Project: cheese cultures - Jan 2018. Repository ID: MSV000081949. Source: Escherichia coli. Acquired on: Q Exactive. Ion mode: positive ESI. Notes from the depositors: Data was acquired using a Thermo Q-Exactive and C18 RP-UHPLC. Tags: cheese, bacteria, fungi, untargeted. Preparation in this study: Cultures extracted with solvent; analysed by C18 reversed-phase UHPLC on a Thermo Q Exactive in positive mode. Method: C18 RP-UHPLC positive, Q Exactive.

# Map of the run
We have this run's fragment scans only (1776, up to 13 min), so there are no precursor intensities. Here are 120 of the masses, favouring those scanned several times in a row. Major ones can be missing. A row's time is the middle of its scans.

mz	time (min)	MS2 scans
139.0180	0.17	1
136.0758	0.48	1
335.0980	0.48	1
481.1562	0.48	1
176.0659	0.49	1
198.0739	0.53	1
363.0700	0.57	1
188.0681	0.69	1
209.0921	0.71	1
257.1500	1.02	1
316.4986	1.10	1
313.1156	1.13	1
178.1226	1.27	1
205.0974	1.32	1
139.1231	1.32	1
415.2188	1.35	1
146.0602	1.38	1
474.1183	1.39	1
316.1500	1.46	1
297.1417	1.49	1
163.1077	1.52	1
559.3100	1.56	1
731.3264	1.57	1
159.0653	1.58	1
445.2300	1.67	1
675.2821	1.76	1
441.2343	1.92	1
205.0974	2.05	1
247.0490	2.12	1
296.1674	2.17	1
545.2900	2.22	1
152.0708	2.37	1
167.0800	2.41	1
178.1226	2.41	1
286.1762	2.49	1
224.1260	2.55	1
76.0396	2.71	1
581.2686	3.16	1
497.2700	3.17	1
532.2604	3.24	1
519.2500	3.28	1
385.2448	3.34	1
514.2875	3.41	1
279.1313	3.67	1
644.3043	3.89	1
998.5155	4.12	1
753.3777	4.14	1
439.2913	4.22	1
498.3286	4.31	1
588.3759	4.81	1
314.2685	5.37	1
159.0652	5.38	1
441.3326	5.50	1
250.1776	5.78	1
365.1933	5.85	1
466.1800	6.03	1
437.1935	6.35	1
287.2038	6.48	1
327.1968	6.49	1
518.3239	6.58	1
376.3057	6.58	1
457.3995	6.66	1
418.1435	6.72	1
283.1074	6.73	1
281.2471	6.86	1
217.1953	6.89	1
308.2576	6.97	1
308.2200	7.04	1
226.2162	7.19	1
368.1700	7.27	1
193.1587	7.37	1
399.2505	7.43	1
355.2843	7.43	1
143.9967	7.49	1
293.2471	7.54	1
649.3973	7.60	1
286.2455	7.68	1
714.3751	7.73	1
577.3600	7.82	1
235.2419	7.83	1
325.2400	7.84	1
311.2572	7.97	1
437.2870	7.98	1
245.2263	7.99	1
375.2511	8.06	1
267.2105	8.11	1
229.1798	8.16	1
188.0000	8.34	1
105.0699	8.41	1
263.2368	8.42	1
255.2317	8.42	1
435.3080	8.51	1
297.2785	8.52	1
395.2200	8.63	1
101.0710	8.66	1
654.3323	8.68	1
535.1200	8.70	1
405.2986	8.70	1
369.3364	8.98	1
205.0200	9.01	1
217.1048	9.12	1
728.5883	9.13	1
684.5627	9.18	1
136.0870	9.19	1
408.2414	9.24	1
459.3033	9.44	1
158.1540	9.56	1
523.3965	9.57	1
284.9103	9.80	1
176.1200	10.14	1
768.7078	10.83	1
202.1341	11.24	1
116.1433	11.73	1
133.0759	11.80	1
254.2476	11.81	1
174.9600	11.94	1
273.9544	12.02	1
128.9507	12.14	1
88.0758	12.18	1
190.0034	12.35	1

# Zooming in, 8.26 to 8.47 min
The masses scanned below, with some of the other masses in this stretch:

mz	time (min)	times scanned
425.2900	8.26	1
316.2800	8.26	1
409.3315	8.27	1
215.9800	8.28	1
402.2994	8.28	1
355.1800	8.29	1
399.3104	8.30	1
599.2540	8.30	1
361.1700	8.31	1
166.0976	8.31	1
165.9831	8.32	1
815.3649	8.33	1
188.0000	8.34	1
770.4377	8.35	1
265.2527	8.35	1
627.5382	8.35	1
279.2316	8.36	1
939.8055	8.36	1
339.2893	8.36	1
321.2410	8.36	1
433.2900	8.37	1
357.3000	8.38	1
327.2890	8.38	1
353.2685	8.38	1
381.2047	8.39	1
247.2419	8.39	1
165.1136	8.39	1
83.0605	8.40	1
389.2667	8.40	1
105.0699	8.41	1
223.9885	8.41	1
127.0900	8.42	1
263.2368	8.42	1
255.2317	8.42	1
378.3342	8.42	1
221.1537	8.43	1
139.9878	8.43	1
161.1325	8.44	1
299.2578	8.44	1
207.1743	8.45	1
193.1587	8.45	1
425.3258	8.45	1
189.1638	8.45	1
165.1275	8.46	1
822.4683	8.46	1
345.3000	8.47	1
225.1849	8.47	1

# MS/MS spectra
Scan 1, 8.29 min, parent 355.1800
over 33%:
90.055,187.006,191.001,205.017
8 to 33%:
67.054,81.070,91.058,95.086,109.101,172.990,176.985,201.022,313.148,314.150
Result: Fragments with one fitting formula: 109.101 C8H13+, 95.086 C7H11+, 90.055 C3H8NO2+, 81.070 C6H9+, 67.054 C5H7+.

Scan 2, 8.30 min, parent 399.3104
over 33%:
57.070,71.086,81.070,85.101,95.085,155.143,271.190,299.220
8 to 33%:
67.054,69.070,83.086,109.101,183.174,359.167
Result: Best ion formula, uncertain: C23H43O5+.
Annotated peaks:
  57.070 C4H9+
  67.054 C5H7+
  69.070 C5H9+
  71.086 C5H11+
  81.070 C6H9+
  83.086 C6H11+
  85.101 C6H13+
  95.085 C7H11+
  109.101 C8H13+
  155.143 C10H19O+
  183.174 C12H23O+
  271.190 C15H27O4+

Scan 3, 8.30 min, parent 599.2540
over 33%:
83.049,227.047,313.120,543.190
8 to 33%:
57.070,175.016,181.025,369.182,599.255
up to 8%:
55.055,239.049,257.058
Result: Mass differences fit C4H8 to 543.190. Fragments with one fitting formula: 83.049 C5H7O+, 57.070 C4H9+, 55.055 C4H7+.

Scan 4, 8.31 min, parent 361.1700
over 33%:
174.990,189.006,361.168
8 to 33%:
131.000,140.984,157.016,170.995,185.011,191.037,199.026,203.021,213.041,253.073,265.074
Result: Probably not a sample metabolite as such: nickel adduct ion, NiC17H35O2S+.

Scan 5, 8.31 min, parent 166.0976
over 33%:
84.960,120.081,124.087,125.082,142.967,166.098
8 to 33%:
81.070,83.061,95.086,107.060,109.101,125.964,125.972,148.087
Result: C8H12N3O+; most likely C8H11N3O as [M+H]+. No structure assigned.

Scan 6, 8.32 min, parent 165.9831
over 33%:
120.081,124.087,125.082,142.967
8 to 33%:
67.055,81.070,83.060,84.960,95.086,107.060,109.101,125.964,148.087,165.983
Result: Reads as inorganic or metal-containing ion. A better scan would help confirm this.

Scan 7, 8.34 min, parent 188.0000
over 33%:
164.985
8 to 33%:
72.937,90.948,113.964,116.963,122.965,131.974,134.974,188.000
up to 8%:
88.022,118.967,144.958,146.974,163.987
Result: Reads as inorganic or metal-containing ion.

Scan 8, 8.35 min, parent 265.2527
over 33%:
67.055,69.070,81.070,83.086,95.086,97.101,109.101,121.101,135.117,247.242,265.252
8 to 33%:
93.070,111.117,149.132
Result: The ion is C18H33O+.
Annotated peaks:
  67.055 C5H7+
  69.070 C5H9+
  81.070 C6H9+
  83.086 C6H11+
  93.070 C7H9+
  95.086 C7H11+
  97.101 C7H13+
  109.101 C8H13+
  111.117 C8H15+
  121.101 C9H13+
  135.117 C10H15+
  149.132 C11H17+
  247.242 C18H31+ (loss of H2O)
  265.252 C18H33O+ (precursor)

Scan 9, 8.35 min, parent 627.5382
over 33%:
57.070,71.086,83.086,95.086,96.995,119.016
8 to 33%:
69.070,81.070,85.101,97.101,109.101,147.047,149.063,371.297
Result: Fragments with one fitting formula: 109.101 C8H13+, 97.101 C7H13+, 95.086 C7H11+, 85.101 C6H13+, 83.086 C6H11+, 81.070 C6H9+, 71.086 C5H11+, 69.070 C5H9+, 57.070 C4H9+. Candidate ion formulas, none certain: C38H75O4S+ 0.28.

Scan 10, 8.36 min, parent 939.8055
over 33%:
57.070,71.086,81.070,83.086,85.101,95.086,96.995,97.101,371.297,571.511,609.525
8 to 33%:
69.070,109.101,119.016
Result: Fragments with one fitting formula: 109.101 C8H13+, 97.101 C7H13+, 95.086 C7H11+, 85.101 C6H13+, 83.086 C6H11+, 81.070 C6H9+, 71.086 C5H11+, 69.070 C5H9+, 57.070 C4H9+.

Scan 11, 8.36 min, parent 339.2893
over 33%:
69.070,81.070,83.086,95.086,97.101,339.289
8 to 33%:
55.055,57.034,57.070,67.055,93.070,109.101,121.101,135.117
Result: The ion is C21H39O3+.
Annotated peaks:
  55.055 C4H7+
  57.034 C3H5O+
  57.070 C4H9+
  67.055 C5H7+
  69.070 C5H9+
  81.070 C6H9+
  83.086 C6H11+
  93.070 C7H9+
  95.086 C7H11+
  97.101 C7H13+
  109.101 C8H13+
  121.101 C9H13+
  135.117 C10H15+
  339.289 C21H39O3+ (precursor)

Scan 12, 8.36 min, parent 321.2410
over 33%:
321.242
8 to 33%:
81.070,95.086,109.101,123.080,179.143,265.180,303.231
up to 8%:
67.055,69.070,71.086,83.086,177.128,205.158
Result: Tentatively the lipid FA 20:4;O (C20H32O3, [M+H]+).
Annotated peaks:
  67.055 C5H7+
  69.070 C5H9+
  71.086 C5H11+
  81.070 C6H9+
  83.086 C6H11+
  95.086 C7H11+
  109.101 C8H13+
  123.080 C8H11O+
  177.128 C12H17O+
  179.143 C12H19O+
  205.158 C14H21O+
  265.180 C16H25O3+ (loss of C4H8)
  303.231 C20H31O2+ (loss of H2O)
  321.242 C20H33O3+ (precursor)

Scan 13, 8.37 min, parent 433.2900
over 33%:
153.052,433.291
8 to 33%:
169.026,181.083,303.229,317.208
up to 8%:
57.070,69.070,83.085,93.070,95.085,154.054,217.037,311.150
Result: Best ion formula, uncertain: C24H42NaO5+. A better scan would help confirm this.
Annotated peaks:
  69.070 C5H9+
  153.052 C6H10NaO3+
  181.083 C8H14NaO3+
  303.229 C18H32NaO2+
  317.208 C18H30NaO3+
  433.291 C24H42NaO5+ (precursor)

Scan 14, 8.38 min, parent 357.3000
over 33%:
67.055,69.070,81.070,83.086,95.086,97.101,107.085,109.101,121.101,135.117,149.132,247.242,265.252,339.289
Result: Lipid MG 18:1 (C21H40O4, [M+H]+); chains and positions are not fixed.
Annotated peaks:
  67.055 C5H7+
  69.070 C5H9+
  81.070 C6H9+
  83.086 C6H11+
  95.086 C7H11+
  97.101 C7H13+
  107.085 C8H11+
  109.101 C8H13+
  121.101 C9H13+
  135.117 C10H15+
  149.132 C11H17+
  247.242 C18H31+
  265.252 C18H33O+ (loss of C3H8O3)
  339.289 C21H39O3+ (loss of H2O)

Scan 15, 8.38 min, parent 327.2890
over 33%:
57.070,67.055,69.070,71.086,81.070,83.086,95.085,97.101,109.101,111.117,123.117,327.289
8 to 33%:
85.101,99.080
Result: Level 3: related to the [M+H-H2O]+ ion of 9,10-Dihydroxystearic acid, CCCCCCCCC(O)C(O)CCCCCCCC(=O)O, with +C2H4 (+28.0313 Da). Ion formula C20H39O3+. Probably C2H4 more (chain two carbons longer, or two methyls); the site is not known. The formula is firmer than the structure.
Annotated peaks:
  57.070 C4H9+
  67.055 C5H7+
  69.070 C5H9+
  71.086 C5H11+
  81.070 C6H9+
  83.086 C6H11+
  85.101 C6H13+
  95.085 C7H11+
  97.101 C7H13+
  109.101 C8H13+
  111.117 C8H15+
  123.117 C9H15+
  327.289 C20H39O3+ (precursor)

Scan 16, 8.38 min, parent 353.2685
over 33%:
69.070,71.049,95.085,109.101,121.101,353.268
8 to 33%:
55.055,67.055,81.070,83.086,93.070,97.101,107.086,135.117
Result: Best ion formula, uncertain: C21H37O4+.
Annotated peaks:
  55.055 C4H7+
  67.055 C5H7+
  69.070 C5H9+
  71.049 C4H7O+
  81.070 C6H9+
  83.086 C6H11+
  93.070 C7H9+
  95.085 C7H11+
  97.101 C7H13+
  107.086 C8H11+
  109.101 C8H13+
  121.101 C9H13+
  135.117 C10H15+
  353.268 C21H37O4+ (precursor)

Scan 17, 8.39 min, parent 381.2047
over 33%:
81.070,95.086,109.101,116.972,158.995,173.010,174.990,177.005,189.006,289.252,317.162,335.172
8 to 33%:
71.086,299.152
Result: Fragments with one fitting formula: 109.101 C8H13+, 95.086 C7H11+, 81.070 C6H9+, 71.086 C5H11+.

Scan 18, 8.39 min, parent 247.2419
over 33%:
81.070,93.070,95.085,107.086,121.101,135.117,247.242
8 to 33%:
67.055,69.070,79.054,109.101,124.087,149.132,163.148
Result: The ion is C18H31+.
Annotated peaks:
  67.055 C5H7+
  69.070 C5H9+
  79.054 C6H7+
  81.070 C6H9+
  93.070 C7H9+
  95.085 C7H11+
  107.086 C8H11+
  109.101 C8H13+
  121.101 C9H13+
  135.117 C10H15+
  149.132 C11H17+ (loss of C7H14)
  163.148 C12H19+ (loss of C6H12)
  247.242 C18H31+ (precursor)

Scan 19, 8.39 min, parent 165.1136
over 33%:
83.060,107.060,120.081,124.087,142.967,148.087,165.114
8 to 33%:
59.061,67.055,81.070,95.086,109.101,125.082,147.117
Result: The ion is C8H13N4+.
Annotated peaks:
  59.061 C2H7N2+
  67.055 C5H7+ (loss of C3H6N4)
  81.070 C6H9+ (loss of C2H4N4)
  83.060 C4H7N2+ (loss of C4H6N2)
  107.060 C6H7N2+ (loss of C2H6N2)
  124.087 C6H10N3+ (loss of C2H3N)
  125.082 C5H9N4+ (loss of C3H4)
  148.087 C8H10N3+ (loss of NH3)
  165.114 C8H13N4+ (precursor)

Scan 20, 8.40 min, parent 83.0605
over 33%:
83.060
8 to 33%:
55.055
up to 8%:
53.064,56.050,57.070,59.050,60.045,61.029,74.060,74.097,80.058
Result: C4H7N2+; most likely C4H6N2 as [M+H]+. No structure assigned.

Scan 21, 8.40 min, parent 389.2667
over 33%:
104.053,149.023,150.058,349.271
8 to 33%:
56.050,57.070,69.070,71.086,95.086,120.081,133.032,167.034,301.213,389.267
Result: Fragments with one fitting formula: 120.081 C8H10N+, 95.086 C7H11+, 71.086 C5H11+, 69.070 C5H9+, 57.070 C4H9+, 56.050 C3H6N+.

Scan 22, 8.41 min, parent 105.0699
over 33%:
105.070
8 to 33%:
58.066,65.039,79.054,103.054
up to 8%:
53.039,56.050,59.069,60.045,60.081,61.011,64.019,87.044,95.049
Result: The ion is C8H9+.

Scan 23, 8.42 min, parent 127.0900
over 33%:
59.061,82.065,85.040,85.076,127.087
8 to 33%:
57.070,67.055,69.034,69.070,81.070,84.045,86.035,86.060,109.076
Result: No confident match or formula.

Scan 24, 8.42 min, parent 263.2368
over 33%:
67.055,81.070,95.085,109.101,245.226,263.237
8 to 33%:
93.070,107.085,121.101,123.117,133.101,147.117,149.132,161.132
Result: The ion is C18H31O+. Class: Fatty Acyls.
Annotated peaks:
  67.055 C5H7+
  81.070 C6H9+
  93.070 C7H9+
  95.085 C7H11+
  107.085 C8H11+
  109.101 C8H13+
  121.101 C9H13+
  123.117 C9H15+
  133.101 C10H13+
  147.117 C11H15+
  149.132 C11H17+
  161.132 C12H17+
  245.226 C18H29+ (loss of H2O)
  263.237 C18H31O+ (precursor)

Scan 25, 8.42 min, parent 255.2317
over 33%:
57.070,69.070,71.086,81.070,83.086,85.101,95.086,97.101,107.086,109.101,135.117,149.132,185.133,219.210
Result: The ion is C16H31O2+. Class: Fatty Acyls.
Annotated peaks:
  57.070 C4H9+
  69.070 C5H9+
  71.086 C5H11+
  81.070 C6H9+
  83.086 C6H11+
  85.101 C6H13+
  95.086 C7H11+
  97.101 C7H13+
  107.086 C8H11+
  109.101 C8H13+
  135.117 C10H15+
  219.210 C16H27+ (loss of 2 H2O)

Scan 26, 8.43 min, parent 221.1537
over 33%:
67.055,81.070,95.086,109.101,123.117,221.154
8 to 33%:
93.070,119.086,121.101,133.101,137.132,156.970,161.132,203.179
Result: The ion is C14H21O2+.
Annotated peaks:
  67.055 C5H7+
  81.070 C6H9+
  93.070 C7H9+
  95.086 C7H11+
  109.101 C8H13+
  119.086 C9H11+
  121.101 C9H13+
  123.117 C9H15+ (loss of C5H6O2)
  133.101 C10H13+ (loss of C4H8O2)
  137.132 C10H17+ (loss of C4H4O2)
  161.132 C12H17+ (loss of C2H4O2)
  221.154 C14H21O2+ (precursor)

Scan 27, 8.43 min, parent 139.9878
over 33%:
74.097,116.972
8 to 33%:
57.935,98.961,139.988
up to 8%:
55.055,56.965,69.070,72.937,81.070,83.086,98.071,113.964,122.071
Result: Reads as inorganic or metal-containing ion. A better scan would help confirm this.

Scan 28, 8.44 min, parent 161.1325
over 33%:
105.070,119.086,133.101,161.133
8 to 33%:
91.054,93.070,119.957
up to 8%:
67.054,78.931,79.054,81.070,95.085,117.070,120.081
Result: Mass differences fit C2H4 to 133.101, C3H6 to 119.086, C4H8 to 105.070, C5H8 to 93.070. Candidate ion formulas, none certain: C12H17+ 0.75. Assuming C12H17+: assigned ions: 133.101 C10H13+, 119.086 C9H11+, 117.070 C9H9+, 105.070 C8H9+, 95.085 C7H11+, 93.070 C7H9+, 91.054 C7H7+, 81.070 C6H9+, 79.054 C6H7+, 67.054 C5H7+.

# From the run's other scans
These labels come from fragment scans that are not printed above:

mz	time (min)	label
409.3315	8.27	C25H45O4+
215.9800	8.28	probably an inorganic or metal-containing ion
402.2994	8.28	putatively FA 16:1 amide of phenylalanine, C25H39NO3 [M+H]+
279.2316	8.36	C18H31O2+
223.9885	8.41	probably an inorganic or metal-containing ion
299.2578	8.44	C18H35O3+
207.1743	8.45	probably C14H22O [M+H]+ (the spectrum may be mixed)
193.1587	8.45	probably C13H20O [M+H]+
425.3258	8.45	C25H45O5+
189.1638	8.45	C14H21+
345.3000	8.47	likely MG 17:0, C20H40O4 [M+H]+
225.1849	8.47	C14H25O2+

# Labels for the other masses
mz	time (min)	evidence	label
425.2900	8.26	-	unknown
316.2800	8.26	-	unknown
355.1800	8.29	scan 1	unknown
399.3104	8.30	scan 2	tentatively C23H43O5+
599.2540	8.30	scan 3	unknown
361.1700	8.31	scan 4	probably a nickel adduct ion
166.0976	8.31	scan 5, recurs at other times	probably C8H11N3O [M+H]+ (perhaps background, or a peak's tail)
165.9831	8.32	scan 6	probably an inorganic or metal-containing ion
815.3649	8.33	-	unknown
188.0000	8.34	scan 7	probably an inorganic or metal-containing ion
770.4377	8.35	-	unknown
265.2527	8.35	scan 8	C18H33O+
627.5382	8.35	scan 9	unknown
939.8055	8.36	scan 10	unknown
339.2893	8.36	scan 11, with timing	probably [M+H-H2O]+ of the molecule that gives 357.3000 (MG 18:1)
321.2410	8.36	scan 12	tentatively FA 20:4;O, C20H32O3 [M+H]+
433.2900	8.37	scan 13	tentatively C24H42NaO5+
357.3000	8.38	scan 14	MG 18:1, C21H40O4 [M+H]+
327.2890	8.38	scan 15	C20H39O3+
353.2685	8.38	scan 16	tentatively C21H37O4+
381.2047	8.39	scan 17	unknown
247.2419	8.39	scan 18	C18H31+
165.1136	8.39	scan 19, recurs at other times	C8H13N4+ (perhaps background, or a peak's tail)
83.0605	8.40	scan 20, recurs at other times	probably C4H6N2 [M+H]+ (perhaps background, or a peak's tail)
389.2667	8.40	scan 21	unknown
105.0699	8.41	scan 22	probably C8H9+
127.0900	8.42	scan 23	unknown
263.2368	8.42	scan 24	C18H31O+
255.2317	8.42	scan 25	C16H31O2+
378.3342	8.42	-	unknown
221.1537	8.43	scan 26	C14H21O2+
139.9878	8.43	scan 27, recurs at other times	probably an inorganic or metal-containing ion (perhaps background, or a peak's tail)
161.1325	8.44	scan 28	unknown
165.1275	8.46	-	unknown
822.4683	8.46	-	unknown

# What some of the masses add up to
- At 8.38 min, 2 masses probably come from one molecule, MG 18:1 (C21H40O4): 357.3000 [M+H]+ and 339.2893 [M+H-H2O]+.